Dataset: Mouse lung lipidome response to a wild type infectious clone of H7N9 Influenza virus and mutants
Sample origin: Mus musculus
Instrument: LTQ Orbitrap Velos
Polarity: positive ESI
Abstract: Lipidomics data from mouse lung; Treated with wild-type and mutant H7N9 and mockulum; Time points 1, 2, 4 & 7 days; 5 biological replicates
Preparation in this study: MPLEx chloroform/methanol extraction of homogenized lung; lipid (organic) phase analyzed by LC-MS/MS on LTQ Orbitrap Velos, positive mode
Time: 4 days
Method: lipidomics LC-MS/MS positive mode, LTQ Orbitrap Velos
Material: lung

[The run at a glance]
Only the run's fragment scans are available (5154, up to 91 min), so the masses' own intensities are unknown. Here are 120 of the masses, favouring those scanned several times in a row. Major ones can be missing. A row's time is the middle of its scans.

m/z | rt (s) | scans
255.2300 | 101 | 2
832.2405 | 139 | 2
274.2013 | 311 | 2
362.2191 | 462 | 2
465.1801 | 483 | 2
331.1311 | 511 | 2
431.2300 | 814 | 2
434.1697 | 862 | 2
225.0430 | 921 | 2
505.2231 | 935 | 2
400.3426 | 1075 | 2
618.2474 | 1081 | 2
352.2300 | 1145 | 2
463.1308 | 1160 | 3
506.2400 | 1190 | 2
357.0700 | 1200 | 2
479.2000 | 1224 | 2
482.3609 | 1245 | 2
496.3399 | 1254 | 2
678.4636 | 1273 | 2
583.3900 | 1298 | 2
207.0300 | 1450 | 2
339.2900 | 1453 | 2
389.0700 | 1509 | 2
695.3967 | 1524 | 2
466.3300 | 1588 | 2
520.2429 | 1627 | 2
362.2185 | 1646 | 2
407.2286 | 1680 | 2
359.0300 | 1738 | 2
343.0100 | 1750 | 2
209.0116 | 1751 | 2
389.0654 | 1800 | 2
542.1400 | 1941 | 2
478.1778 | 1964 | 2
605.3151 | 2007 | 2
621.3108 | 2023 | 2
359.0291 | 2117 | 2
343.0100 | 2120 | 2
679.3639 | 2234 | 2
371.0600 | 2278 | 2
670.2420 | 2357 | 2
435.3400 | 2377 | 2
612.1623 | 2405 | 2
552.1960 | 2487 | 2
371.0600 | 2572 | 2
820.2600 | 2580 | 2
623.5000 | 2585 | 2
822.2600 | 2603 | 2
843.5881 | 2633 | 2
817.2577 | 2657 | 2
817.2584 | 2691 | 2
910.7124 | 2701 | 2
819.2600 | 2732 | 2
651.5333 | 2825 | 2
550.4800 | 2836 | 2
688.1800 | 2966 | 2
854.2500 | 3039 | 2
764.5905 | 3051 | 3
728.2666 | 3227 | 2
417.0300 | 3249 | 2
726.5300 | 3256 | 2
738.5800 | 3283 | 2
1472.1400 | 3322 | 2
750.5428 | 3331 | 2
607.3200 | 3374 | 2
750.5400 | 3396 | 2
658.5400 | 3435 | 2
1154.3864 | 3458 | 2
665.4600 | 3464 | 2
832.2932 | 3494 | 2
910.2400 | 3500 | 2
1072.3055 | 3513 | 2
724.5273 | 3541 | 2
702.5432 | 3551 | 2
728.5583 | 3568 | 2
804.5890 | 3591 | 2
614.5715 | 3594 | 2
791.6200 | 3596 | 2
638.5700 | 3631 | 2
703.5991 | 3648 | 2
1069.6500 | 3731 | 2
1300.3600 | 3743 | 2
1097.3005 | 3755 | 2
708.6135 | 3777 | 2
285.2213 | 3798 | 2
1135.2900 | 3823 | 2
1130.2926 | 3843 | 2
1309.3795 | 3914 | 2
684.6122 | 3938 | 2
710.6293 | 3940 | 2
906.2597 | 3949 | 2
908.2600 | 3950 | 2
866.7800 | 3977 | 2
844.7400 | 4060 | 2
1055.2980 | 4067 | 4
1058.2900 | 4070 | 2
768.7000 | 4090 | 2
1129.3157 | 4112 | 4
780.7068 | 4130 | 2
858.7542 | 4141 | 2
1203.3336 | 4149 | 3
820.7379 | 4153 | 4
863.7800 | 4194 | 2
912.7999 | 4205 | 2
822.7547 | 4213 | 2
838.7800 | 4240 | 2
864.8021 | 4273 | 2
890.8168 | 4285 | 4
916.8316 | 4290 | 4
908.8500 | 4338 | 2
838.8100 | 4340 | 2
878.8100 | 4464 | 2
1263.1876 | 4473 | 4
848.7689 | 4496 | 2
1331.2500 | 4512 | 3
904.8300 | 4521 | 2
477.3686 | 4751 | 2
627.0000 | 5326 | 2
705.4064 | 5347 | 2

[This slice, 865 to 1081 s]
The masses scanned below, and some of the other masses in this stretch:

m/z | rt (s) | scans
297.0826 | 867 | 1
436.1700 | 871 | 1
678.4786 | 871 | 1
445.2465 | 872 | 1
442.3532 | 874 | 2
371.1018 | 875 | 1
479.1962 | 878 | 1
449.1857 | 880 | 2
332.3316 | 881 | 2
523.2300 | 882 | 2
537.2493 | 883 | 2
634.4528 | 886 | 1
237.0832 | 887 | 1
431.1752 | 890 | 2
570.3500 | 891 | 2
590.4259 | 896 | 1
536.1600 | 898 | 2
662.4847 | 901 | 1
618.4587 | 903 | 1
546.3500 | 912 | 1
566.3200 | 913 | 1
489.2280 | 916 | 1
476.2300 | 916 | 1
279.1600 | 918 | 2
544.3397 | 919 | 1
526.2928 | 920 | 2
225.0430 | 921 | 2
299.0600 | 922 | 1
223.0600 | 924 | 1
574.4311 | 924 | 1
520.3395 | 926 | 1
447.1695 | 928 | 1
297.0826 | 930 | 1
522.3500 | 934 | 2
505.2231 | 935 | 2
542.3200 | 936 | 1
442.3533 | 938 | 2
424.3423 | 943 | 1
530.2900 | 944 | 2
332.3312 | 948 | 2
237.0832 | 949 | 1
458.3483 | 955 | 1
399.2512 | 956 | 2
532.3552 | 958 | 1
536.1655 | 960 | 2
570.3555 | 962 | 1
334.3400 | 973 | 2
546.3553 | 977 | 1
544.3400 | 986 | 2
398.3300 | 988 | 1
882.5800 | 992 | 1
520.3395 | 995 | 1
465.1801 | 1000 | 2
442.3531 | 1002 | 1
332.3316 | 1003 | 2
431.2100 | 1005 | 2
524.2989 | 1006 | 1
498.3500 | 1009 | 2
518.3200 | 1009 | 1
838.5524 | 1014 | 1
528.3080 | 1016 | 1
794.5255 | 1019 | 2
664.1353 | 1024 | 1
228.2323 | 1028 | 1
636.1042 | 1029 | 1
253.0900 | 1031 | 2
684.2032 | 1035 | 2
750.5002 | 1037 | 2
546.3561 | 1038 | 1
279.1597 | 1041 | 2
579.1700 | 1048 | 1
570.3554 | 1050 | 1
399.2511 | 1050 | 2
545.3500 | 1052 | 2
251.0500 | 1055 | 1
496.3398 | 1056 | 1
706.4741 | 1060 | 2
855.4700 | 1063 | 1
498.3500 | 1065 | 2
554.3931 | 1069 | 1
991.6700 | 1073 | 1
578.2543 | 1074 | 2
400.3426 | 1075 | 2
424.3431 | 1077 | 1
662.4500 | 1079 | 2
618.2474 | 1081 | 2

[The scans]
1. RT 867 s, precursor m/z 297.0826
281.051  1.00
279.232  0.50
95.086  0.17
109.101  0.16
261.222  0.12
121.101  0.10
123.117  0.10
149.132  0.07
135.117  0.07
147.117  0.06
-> Likely siloxane background ion. This scan alone may not settle the call.

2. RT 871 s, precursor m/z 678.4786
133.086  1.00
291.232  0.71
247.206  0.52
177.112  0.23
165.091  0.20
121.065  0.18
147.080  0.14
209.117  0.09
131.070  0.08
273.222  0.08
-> [M+NH4]+ of C35H64O11; a weak lead is CCCCCCCCCc1ccc(OCCOCCOCCOCCOCCOCCOCCOCCOCCOCCO)cc1 or something close to it. Class: Phenol ethers.
Possible structures for C35H64O11 [M+NH4]+ (probability): CCCCCCCCCc1ccc(OCCOCCOCCOCCOCCOCCOCCOCCOCCOCCO)cc1: 18%; CC(C)CC(C)CC(C)c1ccc(OCCOCCOCCOCCOCCOCCOCCOCCOCCOCCO)cc1: 6%; CCC(C)CCC(CC)c1ccc(OCCOCCOCCOCCOCCOCCOCCOCCOCCOCCO)cc1: 6%; CCCCCCC(C)(C)c1ccc(OCCOCCOCCOCCOCCOCCOCCOCCOCCOCCO)cc1: 4%; CC(C)CCCCCCc1ccc(OCCOCCOCCOCCOCCOCCOCCOCCOCCOCCO)cc1: 3%; other: 63%
Assigned peaks: 291.232 C19H31O2+; 273.222 C19H29O+; 247.206 C17H27O+; 209.117 C12H17O3+; 177.112 C8H17O4+; 165.091 C10H13O2+; 147.080 C10H11O+; 133.086 C6H13O3+; 131.070 C6H11O3+; 121.065 C8H9O+

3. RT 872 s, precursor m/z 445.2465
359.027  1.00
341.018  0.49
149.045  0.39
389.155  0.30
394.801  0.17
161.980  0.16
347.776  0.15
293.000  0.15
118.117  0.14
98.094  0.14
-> Likely siloxane background ion.

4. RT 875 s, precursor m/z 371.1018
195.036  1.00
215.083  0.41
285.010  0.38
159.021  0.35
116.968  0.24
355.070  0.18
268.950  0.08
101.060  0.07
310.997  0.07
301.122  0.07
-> Likely siloxane background ion. This scan alone may not settle the call.

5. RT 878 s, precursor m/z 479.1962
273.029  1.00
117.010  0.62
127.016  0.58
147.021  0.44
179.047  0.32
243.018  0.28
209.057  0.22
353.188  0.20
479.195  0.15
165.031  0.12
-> C21H37O8P2+; most likely C21H36O8P2 as [M+H]+. No structure assigned.
Possible structures for C21H36O8P2 [M+H]+ (probability): COP(=O)(OC)OCC1(CO)COP(Oc2ccc(C(C)(C)C)cc2C(C)(C)C)OC1 (in silico): 13%; other: 87%
Assigned peaks: 479.195 C21H37O8P2+ (precursor); 353.188 C19H30O4P+ (loss of C2H7O4P); 273.029 C7H15O7P2+; 243.018 C6H13O6P2+; 209.057 C7H14O5P+; 179.047 C6H12O4P+; 165.031 C5H10O4P+; 147.021 C5H8O3P+; 127.016 C2H8O4P+

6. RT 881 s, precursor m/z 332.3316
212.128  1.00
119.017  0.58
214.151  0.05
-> The ion is C23H42N+. This scan alone may not settle the call. Much of the strong signal is not assigned to this ion.

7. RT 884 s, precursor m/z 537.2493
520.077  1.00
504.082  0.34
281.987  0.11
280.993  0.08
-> Likely siloxane background ion. This scan alone may not settle the call.

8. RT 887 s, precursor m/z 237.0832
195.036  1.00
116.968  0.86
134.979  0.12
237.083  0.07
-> Likely inorganic or metal-containing ion.

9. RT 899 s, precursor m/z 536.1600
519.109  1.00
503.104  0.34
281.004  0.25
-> Likely siloxane background ion. This scan alone may not settle the call.

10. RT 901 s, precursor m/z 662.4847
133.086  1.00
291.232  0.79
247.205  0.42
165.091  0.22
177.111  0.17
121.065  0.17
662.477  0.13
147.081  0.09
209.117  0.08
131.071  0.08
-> C35H68NO10+; most likely C35H64O10 as [M+NH4]+. No structure assigned.
Possible structures for C35H64O10 [M+NH4]+ (probability): CCCCCCCCCc1ccc(OCCOCCOCCOCCOCCOCCOCCOCCOCCOCC)cc1: 18%; CCCCCCCCCCCc1ccc(OCCOCCOCCOCCOCCOCCOCCOCCOCCO)cc1 (in silico): 4%; other: 78%
Assigned peaks: 291.232 C19H31O2+; 247.205 C17H27O+; 209.117 C12H17O3+; 165.091 C10H13O2+; 147.081 C10H11O+; 131.071 C6H11O3+; 121.065 C8H9O+

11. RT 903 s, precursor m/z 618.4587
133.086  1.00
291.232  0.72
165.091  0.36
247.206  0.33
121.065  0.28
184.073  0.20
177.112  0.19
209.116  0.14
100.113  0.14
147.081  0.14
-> Low-mass fragments fit 100.113 C6H14N+. Tentative formulas, best first: C33H64NO9+ 0.33.

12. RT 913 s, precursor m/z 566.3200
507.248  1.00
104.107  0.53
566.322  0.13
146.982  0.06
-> Likely the lipid LPC 20:4 (C28H50NO7P, [M+Na]+).
Assigned peaks: 566.322 C28H50NNaO7P+ (precursor); 507.248 C25H41NaO7P+ (loss of C3H9N); 146.982 C2H5NaO4P+; 104.107 C5H14NO+

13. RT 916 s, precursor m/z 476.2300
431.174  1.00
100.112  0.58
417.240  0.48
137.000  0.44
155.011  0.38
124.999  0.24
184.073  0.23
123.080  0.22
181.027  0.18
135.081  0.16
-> Neutral losses: C2H7N to 431.174. Tentative formulas, best first: C26H35KN3O3+ 0.70. The first would be C26H35N3O3 as [M+K]+. Assuming C26H35KN3O3+: fragment formulas: 431.174 C24H28KN2O3+, 155.011 C5H8KO3+, 137.000 C5H6KO2+, 135.081 C9H11O+, 124.999 C4H6KO2+, 100.112 C6H14N+.

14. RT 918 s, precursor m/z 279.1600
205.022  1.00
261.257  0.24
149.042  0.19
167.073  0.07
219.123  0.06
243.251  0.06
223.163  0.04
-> The ion is C16H23O4+. This scan alone may not settle the call. Much of the strong signal is not assigned to this ion.

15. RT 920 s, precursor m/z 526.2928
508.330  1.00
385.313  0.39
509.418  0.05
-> The ion is C27H45NO7P+. This scan alone may not settle the call. Much of the strong signal is not assigned to this ion.

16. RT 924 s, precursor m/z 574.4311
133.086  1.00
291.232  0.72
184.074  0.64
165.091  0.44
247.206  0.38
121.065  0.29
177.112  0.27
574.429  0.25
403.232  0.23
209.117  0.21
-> Low-mass fragments fit 133.086 C6H13O3+. Often a marker: 133.086 (polyethylene glycol unit); isomers are possible.

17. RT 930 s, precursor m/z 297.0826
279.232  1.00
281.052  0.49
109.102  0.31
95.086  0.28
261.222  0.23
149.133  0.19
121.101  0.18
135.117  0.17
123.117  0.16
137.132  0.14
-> Likely siloxane background ion. This scan alone may not settle the call.

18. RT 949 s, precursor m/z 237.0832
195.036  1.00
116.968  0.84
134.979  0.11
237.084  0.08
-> Likely inorganic or metal-containing ion.

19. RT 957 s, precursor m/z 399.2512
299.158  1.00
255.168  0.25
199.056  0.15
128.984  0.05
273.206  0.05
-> Best ion formula, uncertain: C18H40O7P+. Much of the strong signal is not assigned to this ion.

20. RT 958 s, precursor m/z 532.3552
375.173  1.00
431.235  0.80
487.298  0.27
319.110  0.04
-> Neutral losses: C2H7N to 487.298. Tentative formulas, best first: C31H51NO4P+ 0.40.

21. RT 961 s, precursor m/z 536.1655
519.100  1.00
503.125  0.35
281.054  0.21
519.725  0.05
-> Likely siloxane background ion. This scan alone may not settle the call.

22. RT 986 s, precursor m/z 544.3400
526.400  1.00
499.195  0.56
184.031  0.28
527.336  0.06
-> The ion is C28H51NO7P+. This scan alone may not settle the call. Much of the strong signal is not assigned to this ion.

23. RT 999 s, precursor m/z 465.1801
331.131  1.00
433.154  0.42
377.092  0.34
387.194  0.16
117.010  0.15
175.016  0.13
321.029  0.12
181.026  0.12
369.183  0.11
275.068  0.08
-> Neutral losses: CH4O to 433.154. Tentative formulas, best first: C20H35O8P2+ 0.55. The first would be C20H34O8P2 as [M+H]+. Assuming C20H35O8P2+: fragments: 433.154 C19H31O7P2+, 377.092 C15H23O7P2+, 369.183 C19H30O5P+, 321.029 C11H15O7P2+, 181.026 C5H10O5P+, 175.016 C6H8O4P+.

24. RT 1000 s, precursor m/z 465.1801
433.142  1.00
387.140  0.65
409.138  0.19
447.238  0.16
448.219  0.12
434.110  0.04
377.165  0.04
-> Tentative formulas, best first: C29H25N2O4+ 0.14.

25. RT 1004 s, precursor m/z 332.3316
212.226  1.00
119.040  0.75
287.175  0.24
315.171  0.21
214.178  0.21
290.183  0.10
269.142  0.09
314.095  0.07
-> The ion is C23H42N+. This scan alone may not settle the call. Much of the strong signal is not assigned to this ion.

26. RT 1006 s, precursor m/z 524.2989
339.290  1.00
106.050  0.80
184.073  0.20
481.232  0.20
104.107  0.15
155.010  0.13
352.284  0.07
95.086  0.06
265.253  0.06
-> Lipid LPS 18:1 (C24H46NO9P, [M+H]+); chains and positions are not fixed.
Assigned peaks: 352.284 C21H38NO3+ (loss of C3H9O6P); 339.290 C21H39O3+ (loss of C3H8NO6P); 265.253 C18H33O+; 184.073 C5H15NO4P+; 155.010 C3H8O5P+; 106.050 C3H8NO3+; 104.107 C5H14NO+; 95.086 C7H11+

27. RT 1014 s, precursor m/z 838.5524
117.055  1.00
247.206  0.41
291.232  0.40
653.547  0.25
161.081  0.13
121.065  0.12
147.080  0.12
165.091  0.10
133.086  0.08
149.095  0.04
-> [M+NH4]+ of C42H76O15; a weak lead is CCCCCCCCCc1ccc(OCCOCCOCCOCCOCCOCCOCCOCCOCCOCCOCCOCCOCC(=O)OC)cc1 or something close to it. Class: Phenol ethers.
Possible structures for C42H76O15 [M+NH4]+ (probability): CCCCCCCCCc1ccc(OCCOCCOCCOCCOCCOCCOCCOCCOCCOCCOCCOCCOCC(=O)OC)cc1: 40%; CCCCCCCCCc1ccc(OCCOCCOCCOCCOCCOCCOCCOCCOCCOCCOCCOCCOCCC(=O)O)cc1: 22%; other: 38%
Assigned peaks: 291.232 C19H31O2+; 247.206 C17H27O+; 165.091 C10H13O2+; 161.081 C7H13O4+; 147.080 C10H11O+; 133.086 C6H13O3+; 121.065 C8H9O+; 117.055 C5H9O3+

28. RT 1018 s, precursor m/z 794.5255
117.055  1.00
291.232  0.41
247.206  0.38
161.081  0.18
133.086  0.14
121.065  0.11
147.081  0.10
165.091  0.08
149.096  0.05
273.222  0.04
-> [M+NH4]+ of C40H72O14; a weak lead is CCCCCCCCCc1ccc(OCCOCCOCCOCCOCCOCCOCCOCCOCCOCCOCCOCC(=O)OC)cc1 or something close to it. Class: Phenol ethers.
Possible structures for C40H72O14 [M+NH4]+ (probability): CCCCCCCCCc1ccc(OCCOCCOCCOCCOCCOCCOCCOCCOCCOCCOCCOCC(=O)OC)cc1: 43%; CCCCCCCCCc1ccc(OCCOCCOCCOCCOCCOCCOCCOCCOCCOCCOCCOCCC(=O)O)cc1: 14%; other: 43%
Assigned peaks: 291.232 C19H31O2+; 273.222 C19H29O+; 247.206 C17H27O+; 165.091 C10H13O2+; 161.081 C7H13O4+; 149.096 C10H13O+; 147.081 C10H11O+; 133.086 C6H13O3+; 121.065 C8H9O+; 117.055 C5H9O3+

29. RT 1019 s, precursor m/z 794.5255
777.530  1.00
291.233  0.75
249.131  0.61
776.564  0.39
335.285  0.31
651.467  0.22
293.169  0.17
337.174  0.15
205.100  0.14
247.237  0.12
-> The ion is C40H76NO14+. This scan alone may not settle the call.

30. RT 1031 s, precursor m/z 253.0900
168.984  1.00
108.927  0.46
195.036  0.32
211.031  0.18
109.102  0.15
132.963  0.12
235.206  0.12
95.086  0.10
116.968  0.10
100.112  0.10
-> Low-mass fragments fit 109.102 C8H13+, 95.086 C7H11+.

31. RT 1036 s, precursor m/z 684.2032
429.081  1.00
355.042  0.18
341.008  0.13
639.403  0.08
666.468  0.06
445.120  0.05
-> Likely siloxane background ion. This scan alone may not settle the call.

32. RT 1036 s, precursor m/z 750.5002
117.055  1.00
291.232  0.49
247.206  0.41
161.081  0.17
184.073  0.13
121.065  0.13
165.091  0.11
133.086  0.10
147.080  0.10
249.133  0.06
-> C38H72NO13+; most likely C38H68O13 as [M+NH4]+. No structure assigned. Class: Phenol ethers.
Possible structures for C38H68O13 [M+NH4]+ (probability): CCCCCCCCCc1ccc(OCCOCCOCCOCCOCCOCCOCCOCCOCCOCCOCC(=O)OC)cc1: 63%; CCCCCCCCCc1ccc(OCCOCCOCCOCCOCCOCCOCCOCCOCCOCCOCCC(=O)O)cc1: 5%; other: 32%
Assigned peaks: 291.232 C19H31O2+; 249.133 C11H21O6+; 247.206 C17H27O+; 165.091 C10H13O2+; 161.081 C7H13O4+; 147.080 C10H11O+; 133.086 C6H13O3+; 121.065 C8H9O+; 117.055 C5H9O3+

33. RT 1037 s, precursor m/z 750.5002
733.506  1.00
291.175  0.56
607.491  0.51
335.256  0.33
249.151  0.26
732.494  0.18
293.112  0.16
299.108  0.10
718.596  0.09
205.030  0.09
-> The ion is C38H72NO13+. Class: Phenol ethers. This scan alone may not settle the call.
Assigned peaks: 732.494 C38H70NO12+ (loss of H2O); 607.491 C37H67O6+ (loss of CH5NO7); 299.108 C21H15O2+; 291.175 C21H23O+; 249.151 C18H19N+•

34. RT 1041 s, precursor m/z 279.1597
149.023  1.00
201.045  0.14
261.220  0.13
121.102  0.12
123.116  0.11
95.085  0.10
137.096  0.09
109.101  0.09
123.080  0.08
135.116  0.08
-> C16H23O4+; most likely C16H22O4 as [M+H]+. No structure assigned. Class: Benzene and substituted derivatives.
Assigned peaks: 149.023 C8H5O3+ (loss of C8H18O); 137.096 C9H13O+ (loss of C7H10O3); 123.116 C9H15+ (loss of C7H8O4); 123.080 C8H11O+ (loss of C8H12O3); 121.102 C9H13+ (loss of C7H10O4); 109.101 C8H13+ (loss of C8H10O4); 95.085 C7H11+ (loss of C9H12O4)

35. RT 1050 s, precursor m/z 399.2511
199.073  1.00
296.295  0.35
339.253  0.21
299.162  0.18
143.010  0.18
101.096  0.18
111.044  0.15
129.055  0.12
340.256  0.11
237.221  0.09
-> Likely Tri(butoxyethyl)phosphate, CCCCOCCOP(=O)(OCCOCCCC)OCCOCCCC or a close isomer (C18H39O7P, [M+H]+). Class: Organic phosphoric acids and derivatives.
Possible structures for C18H39O7P [M+H]+ (probability): Tri(butoxyethyl)phosphate, CCCCOCCOP(=O)(OCCOCCCC)OCCOCCCC: 44%; other: 56%
Assigned peaks: 299.162 C12H28O6P+ (loss of C6H12O); 237.221 C16H29O+; 199.073 C6H16O5P+; 143.010 C2H8O5P+; 129.055 C6H9O3+; 111.044 C6H7O2+; 101.096 C6H13O+

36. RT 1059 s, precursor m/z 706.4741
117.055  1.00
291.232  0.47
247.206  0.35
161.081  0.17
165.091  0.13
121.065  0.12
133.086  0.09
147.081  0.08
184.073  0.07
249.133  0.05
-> C36H68NO12+; most likely C36H64O12 as [M+NH4]+. No structure assigned. Class: Phenol ethers.
Possible structures for C36H64O12 [M+NH4]+ (probability): CCCCCCCCCc1ccc(OCCOCCOCCOCCOCCOCCOCCOCCOCCOCC(=O)OC)cc1: 50%; CCCCCCCCCc1ccc(OCCOCCOCCOCCOCCOCCOCCOCCOCCOCCC(=O)O)cc1: 11%; other: 39%
Assigned peaks: 291.232 C19H31O2+; 249.133 C11H21O6+; 247.206 C17H27O+; 165.091 C10H13O2+; 161.081 C7H13O4+; 147.081 C10H11O+; 133.086 C6H13O3+; 121.065 C8H9O+; 117.055 C5H9O3+

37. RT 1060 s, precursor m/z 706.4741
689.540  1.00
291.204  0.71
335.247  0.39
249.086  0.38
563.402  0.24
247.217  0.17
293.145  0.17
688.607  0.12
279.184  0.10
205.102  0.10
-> Best ion formula, uncertain: C36H68NO12+. This scan alone may not settle the call.
Assigned peaks: 335.247 C20H33NO3+•; 279.184 C16H25NO3+•; 205.102 C16H13+

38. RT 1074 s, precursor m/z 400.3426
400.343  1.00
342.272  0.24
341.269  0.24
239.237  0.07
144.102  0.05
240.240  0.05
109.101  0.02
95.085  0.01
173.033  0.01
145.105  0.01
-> The ion is C23H46NO4+. Class: Fatty Acyls.
Assigned peaks: 400.343 C23H46NO4+ (precursor); 341.269 C20H37O4+ (loss of C3H9N); 239.237 C16H31O+ (loss of C7H15NO3); 144.102 C7H14NO2+; 109.101 C8H13+; 95.085 C7H11+

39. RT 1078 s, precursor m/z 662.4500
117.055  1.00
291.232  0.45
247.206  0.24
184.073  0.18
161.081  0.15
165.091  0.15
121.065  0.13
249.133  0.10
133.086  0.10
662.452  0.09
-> [M+NH4]+ of C34H60O11; a weak lead is CCCCCCCCCc1ccc(OCCOCCOCCOCCOCCOCCOCCOCCOCC(=O)OC)cc1 or something close to it. Class: Phenol ethers.
Possible structures for C34H60O11 [M+NH4]+ (probability): CCCCCCCCCc1ccc(OCCOCCOCCOCCOCCOCCOCCOCCOCC(=O)OC)cc1: 32%; CCCCCCCCCc1ccc(OCCOCCOCCOCCOCCOCCOCCOCCOCCC(=O)O)cc1: 17%; other: 51%
Assigned peaks: 662.452 C34H64NO11+ (precursor); 291.232 C19H31O2+; 249.133 C11H21O6+; 247.206 C17H27O+; 165.091 C10H13O2+; 161.081 C7H13O4+; 133.086 C6H13O3+; 121.065 C8H9O+; 117.055 C5H9O3+

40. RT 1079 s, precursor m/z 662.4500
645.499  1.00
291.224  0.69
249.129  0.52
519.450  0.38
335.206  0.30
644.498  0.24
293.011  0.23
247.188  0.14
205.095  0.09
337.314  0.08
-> The ion is C34H64NO11+. This scan alone may not settle the call. Much of the strong signal is not assigned to this ion.

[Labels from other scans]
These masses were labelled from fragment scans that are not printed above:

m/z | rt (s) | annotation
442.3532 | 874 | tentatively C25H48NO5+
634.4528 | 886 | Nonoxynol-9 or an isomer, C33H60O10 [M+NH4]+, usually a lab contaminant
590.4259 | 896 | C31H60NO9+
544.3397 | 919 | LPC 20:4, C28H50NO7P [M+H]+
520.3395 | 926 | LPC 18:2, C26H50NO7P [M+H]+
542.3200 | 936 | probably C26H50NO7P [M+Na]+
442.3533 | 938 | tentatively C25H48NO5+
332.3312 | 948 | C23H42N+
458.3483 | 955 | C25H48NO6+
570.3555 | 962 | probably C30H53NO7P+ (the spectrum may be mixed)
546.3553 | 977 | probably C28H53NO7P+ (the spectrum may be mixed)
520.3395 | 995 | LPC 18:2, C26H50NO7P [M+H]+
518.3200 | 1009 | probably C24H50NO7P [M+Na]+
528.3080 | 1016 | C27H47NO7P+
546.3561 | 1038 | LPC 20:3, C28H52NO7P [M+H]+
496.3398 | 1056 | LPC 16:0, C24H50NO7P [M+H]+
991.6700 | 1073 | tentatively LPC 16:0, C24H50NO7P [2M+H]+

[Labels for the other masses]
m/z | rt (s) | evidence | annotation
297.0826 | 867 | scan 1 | probably a siloxane background ion
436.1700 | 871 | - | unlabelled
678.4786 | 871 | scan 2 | tentatively CCCCCCCCCc1ccc(OCCOCCOCCOCCOCCOCCOCCOCCOCCOCCO)cc1 or an isomer, C35H64O11 [M+NH4]+, usually a lab contaminant
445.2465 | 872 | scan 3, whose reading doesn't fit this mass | unlabelled
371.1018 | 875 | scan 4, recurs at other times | probably a siloxane background ion (perhaps background, or a peak's tail)
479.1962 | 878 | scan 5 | probably C21H36O8P2 [M+H]+
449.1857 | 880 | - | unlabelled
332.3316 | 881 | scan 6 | probably C23H42N+ (the spectrum may be mixed)
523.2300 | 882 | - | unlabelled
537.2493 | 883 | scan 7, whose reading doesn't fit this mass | unlabelled
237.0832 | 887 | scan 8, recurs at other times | probably an inorganic or metal-containing ion (perhaps background, or a peak's tail)
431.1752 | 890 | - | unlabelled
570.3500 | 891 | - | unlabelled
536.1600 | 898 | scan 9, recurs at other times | probably a siloxane background ion (perhaps background, or a peak's tail)
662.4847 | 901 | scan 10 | probably C35H64O10 [M+NH4]+
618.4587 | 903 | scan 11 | unlabelled
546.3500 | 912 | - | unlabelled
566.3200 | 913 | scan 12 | likely LPC 20:4, C28H50NO7P [M+Na]+
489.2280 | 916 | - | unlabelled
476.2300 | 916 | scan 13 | unlabelled
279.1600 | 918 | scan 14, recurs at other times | probably C16H23O4+ (the spectrum may be mixed) (perhaps background, or a peak's tail)
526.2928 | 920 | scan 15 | probably C27H45NO7P+ (the spectrum may be mixed)
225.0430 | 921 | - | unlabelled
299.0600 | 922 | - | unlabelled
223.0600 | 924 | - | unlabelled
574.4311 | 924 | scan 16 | unlabelled
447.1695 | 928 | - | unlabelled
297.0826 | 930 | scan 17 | probably a siloxane background ion
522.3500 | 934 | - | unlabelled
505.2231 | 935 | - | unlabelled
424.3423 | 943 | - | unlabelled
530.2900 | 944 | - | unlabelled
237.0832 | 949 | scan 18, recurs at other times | probably an inorganic or metal-containing ion (perhaps background, or a peak's tail)
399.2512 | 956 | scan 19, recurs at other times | tentatively C18H40O7P+ (the spectrum may be mixed) (perhaps background, or a peak's tail)
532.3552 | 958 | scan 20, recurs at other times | unlabelled (perhaps background, or a peak's tail)
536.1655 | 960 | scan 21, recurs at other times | probably a siloxane background ion (perhaps background, or a peak's tail)
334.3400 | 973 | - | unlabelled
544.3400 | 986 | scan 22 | probably C28H51NO7P+ (the spectrum may be mixed)
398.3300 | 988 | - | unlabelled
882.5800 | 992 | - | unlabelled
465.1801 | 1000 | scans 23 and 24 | unlabelled
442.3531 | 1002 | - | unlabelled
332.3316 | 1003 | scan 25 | probably C23H42N+ (the spectrum may be mixed)
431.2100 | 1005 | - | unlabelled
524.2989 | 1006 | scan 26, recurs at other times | LPS 18:1, C24H46NO9P [M+H]+ (perhaps background, or a peak's tail)
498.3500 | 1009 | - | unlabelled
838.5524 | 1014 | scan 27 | tentatively CCCCCCCCCc1ccc(OCCOCCOCCOCCOCCOCCOCCOCCOCCOCCOCCOCCOCC(=O)OC)cc1 or an isomer, C42H76O15 [M+NH4]+, usually a lab contaminant
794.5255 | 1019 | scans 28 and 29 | tentatively CCCCCCCCCc1ccc(OCCOCCOCCOCCOCCOCCOCCOCCOCCOCCOCCOCC(=O)OC)cc1 or an isomer, C40H72O14 [M+NH4]+, usually a lab contaminant
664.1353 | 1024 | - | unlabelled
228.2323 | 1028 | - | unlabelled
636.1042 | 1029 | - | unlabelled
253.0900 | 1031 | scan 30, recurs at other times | unlabelled (perhaps background, or a peak's tail)
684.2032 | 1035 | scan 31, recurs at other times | probably a siloxane background ion (perhaps background, or a peak's tail)
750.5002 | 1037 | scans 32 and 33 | probably C38H68O13 [M+NH4]+
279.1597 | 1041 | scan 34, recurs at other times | probably C16H22O4 [M+H]+ (perhaps background, or a peak's tail)
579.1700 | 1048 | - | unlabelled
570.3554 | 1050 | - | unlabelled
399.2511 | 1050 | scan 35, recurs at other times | likely Tri(butoxyethyl)phosphate or an isomer, C18H39O7P [M+H]+, usually a lab contaminant (perhaps background, or a peak's tail)
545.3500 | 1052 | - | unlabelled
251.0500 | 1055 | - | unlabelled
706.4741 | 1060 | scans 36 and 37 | probably C36H64O12 [M+NH4]+
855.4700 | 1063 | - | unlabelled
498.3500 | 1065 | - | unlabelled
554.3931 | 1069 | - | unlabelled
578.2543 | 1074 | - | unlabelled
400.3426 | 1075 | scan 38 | C23H46NO4+
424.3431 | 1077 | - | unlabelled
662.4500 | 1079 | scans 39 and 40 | tentatively CCCCCCCCCc1ccc(OCCOCCOCCOCCOCCOCCOCCOCCOCC(=O)OC)cc1 or an isomer, C34H60O11 [M+NH4]+, usually a lab contaminant
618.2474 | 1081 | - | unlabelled